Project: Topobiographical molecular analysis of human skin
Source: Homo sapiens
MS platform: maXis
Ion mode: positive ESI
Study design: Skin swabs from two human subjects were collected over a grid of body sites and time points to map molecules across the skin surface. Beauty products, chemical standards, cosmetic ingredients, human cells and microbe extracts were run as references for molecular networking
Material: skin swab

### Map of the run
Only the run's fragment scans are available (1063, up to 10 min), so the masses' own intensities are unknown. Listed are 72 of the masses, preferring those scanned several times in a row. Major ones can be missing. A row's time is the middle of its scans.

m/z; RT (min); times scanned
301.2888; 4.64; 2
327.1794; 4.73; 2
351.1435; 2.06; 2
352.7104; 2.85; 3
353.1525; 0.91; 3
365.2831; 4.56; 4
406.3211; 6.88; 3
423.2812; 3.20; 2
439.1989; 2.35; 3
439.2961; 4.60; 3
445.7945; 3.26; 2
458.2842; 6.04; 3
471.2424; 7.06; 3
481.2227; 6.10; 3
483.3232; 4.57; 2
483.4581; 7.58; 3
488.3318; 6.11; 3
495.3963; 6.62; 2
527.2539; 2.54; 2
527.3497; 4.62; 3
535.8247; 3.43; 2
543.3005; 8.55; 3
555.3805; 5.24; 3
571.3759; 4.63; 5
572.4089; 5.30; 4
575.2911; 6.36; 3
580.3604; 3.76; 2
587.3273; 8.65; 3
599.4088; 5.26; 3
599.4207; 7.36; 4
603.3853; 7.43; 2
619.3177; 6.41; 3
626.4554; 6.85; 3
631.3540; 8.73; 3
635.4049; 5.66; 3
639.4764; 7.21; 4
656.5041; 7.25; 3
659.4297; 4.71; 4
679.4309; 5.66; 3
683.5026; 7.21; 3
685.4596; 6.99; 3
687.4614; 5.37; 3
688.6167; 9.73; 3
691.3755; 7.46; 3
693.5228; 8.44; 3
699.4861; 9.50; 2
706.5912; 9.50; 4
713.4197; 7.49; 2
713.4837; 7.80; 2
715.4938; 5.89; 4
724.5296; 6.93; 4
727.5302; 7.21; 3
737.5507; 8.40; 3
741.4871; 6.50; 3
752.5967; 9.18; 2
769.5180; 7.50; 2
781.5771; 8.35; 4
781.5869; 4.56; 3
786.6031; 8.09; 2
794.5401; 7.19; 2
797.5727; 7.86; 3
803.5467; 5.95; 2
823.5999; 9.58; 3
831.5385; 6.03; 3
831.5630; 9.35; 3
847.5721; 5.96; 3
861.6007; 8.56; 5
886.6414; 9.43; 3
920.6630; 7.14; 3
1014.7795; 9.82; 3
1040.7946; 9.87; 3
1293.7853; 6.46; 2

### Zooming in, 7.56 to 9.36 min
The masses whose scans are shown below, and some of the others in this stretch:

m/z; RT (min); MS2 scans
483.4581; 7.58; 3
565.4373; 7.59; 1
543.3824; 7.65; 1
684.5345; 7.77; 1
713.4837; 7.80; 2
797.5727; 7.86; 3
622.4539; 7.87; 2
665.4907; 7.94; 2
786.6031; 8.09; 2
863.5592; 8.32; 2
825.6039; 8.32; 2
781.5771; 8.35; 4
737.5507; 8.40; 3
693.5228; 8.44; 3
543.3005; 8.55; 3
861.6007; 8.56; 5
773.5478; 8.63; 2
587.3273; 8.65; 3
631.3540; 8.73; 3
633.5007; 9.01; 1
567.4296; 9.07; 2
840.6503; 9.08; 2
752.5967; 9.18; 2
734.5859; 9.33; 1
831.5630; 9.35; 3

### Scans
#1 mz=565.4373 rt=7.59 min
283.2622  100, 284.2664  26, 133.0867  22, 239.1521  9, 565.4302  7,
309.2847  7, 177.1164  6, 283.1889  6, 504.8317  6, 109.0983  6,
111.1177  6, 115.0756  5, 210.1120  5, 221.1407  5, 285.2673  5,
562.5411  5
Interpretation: Assigned product ions: 283.2622 C18H35O2+, 283.1889 C16H27O4+. [M+H]+ of C30H60O9; a weak lead is CCCCCCCCCCCCCCCC(=O)OCCOCCOCCOCCOCCOCCOCCO or something close to it.

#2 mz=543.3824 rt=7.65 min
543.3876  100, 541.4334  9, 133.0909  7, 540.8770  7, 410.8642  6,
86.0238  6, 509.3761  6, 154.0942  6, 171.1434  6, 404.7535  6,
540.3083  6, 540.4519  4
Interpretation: Ion formula probably C28H56NaO8+. This ion alone may not settle the call.

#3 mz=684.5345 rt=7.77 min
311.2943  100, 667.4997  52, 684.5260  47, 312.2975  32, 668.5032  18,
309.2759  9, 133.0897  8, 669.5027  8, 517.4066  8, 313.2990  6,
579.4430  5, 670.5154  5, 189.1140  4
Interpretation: Ion formula probably C36H75O11+. The selected precursor is its M+1 isotope peak.

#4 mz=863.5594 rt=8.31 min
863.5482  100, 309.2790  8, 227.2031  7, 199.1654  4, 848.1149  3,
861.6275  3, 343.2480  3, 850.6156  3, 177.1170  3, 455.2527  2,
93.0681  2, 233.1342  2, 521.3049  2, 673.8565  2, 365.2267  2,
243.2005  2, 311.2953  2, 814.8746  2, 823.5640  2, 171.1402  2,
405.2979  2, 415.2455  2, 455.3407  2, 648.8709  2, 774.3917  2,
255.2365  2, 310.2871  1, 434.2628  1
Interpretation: Ion formula probably C50H80NaO10+. This ion alone may not settle the call.

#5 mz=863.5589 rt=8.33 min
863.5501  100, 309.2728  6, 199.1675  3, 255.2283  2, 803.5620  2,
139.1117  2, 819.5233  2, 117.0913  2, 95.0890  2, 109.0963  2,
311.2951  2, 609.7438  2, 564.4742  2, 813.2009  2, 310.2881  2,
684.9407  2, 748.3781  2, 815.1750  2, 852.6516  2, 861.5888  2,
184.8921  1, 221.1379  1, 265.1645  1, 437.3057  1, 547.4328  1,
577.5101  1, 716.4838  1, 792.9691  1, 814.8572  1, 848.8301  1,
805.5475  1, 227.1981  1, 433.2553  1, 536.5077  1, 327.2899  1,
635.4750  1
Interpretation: Likely formula C25H40O5 ([2M+Na]+, ion C50H80NaO10+). This ion alone may not settle the call.

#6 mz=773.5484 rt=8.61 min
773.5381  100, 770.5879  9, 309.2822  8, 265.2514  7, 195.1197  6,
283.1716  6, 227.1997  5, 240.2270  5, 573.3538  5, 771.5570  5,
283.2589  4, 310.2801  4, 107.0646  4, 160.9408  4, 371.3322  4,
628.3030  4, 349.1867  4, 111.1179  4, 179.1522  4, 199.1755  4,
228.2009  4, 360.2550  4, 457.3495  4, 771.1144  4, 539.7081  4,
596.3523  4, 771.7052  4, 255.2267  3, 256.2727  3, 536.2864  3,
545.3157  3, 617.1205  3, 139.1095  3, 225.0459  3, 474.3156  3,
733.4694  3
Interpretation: Ion formula probably C44H78NaO9+. This ion alone may not settle the call.

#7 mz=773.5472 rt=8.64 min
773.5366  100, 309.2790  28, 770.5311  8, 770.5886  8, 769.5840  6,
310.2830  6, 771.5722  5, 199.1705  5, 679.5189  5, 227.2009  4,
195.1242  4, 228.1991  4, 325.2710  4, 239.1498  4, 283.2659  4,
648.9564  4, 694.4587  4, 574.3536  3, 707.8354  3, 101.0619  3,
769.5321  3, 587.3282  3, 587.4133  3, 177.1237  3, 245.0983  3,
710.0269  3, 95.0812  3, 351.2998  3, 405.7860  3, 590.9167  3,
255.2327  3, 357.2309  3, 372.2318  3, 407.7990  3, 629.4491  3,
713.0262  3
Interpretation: Ion formula probably C44H78NaO9+. This ion alone may not settle the call.

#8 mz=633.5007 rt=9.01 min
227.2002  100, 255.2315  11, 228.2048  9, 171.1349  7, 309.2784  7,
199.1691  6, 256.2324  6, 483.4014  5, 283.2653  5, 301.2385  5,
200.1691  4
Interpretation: Ion formula probably C34H69N2O8+. This ion alone may not settle the call.

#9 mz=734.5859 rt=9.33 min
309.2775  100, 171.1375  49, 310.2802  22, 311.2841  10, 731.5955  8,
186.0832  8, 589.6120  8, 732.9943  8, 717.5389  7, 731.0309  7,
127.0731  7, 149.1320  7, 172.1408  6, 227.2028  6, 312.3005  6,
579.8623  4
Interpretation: Assigned ions: 717.5389 C40H77O10+, 309.2775 C20H37O2+, 171.1375 C10H19O2+, 149.1320 C11H17+, 127.0731 C7H11O2+. Likely formula C40H76O10 ([M+NH4]+, ion C40H80NO10+).
Structure candidates for C40H76O10 [M+NH4]+, most likely first:
  CCCCCCCCC=CCCCCCCCC(=O)OCCOCCOCCOCCOCCOCCOCCOC(=O)CCCCCCC (in silico) (19%)
  other (81%)

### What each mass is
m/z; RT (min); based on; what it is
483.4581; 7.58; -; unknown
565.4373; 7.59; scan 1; tentatively CCCCCCCCCCCCCCCC(=O)OCCOCCOCCOCCOCCOCCOCCO or an isomer, C30H60O9 [M+H]+, usually a lab contaminant
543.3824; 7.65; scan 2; tentatively C28H56NaO8+
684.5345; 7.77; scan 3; perhaps an isotope peak of C36H75O11+
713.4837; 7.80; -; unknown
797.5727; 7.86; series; probably an ethoxylated polymer, in a series with steps of C2H4O
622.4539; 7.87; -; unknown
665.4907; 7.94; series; probably an ethoxylated polymer, in a series with steps of C2H4O
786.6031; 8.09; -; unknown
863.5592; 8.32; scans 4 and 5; probably C25H40O5 [2M+Na]+
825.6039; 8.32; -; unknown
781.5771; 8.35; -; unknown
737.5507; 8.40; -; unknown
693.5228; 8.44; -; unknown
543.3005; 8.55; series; probably an ethoxylated polymer, in a series with steps of C2H4O
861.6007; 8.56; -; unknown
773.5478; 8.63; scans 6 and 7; tentatively C44H78NaO9+
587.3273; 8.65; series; probably an ethoxylated polymer, in a series with steps of C2H4O
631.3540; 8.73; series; probably an ethoxylated polymer, in a series with steps of C2H4O
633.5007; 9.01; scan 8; tentatively C34H69N2O8+
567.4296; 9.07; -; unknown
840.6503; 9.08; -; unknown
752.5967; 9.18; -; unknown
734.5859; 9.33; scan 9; probably C40H76O10 [M+NH4]+
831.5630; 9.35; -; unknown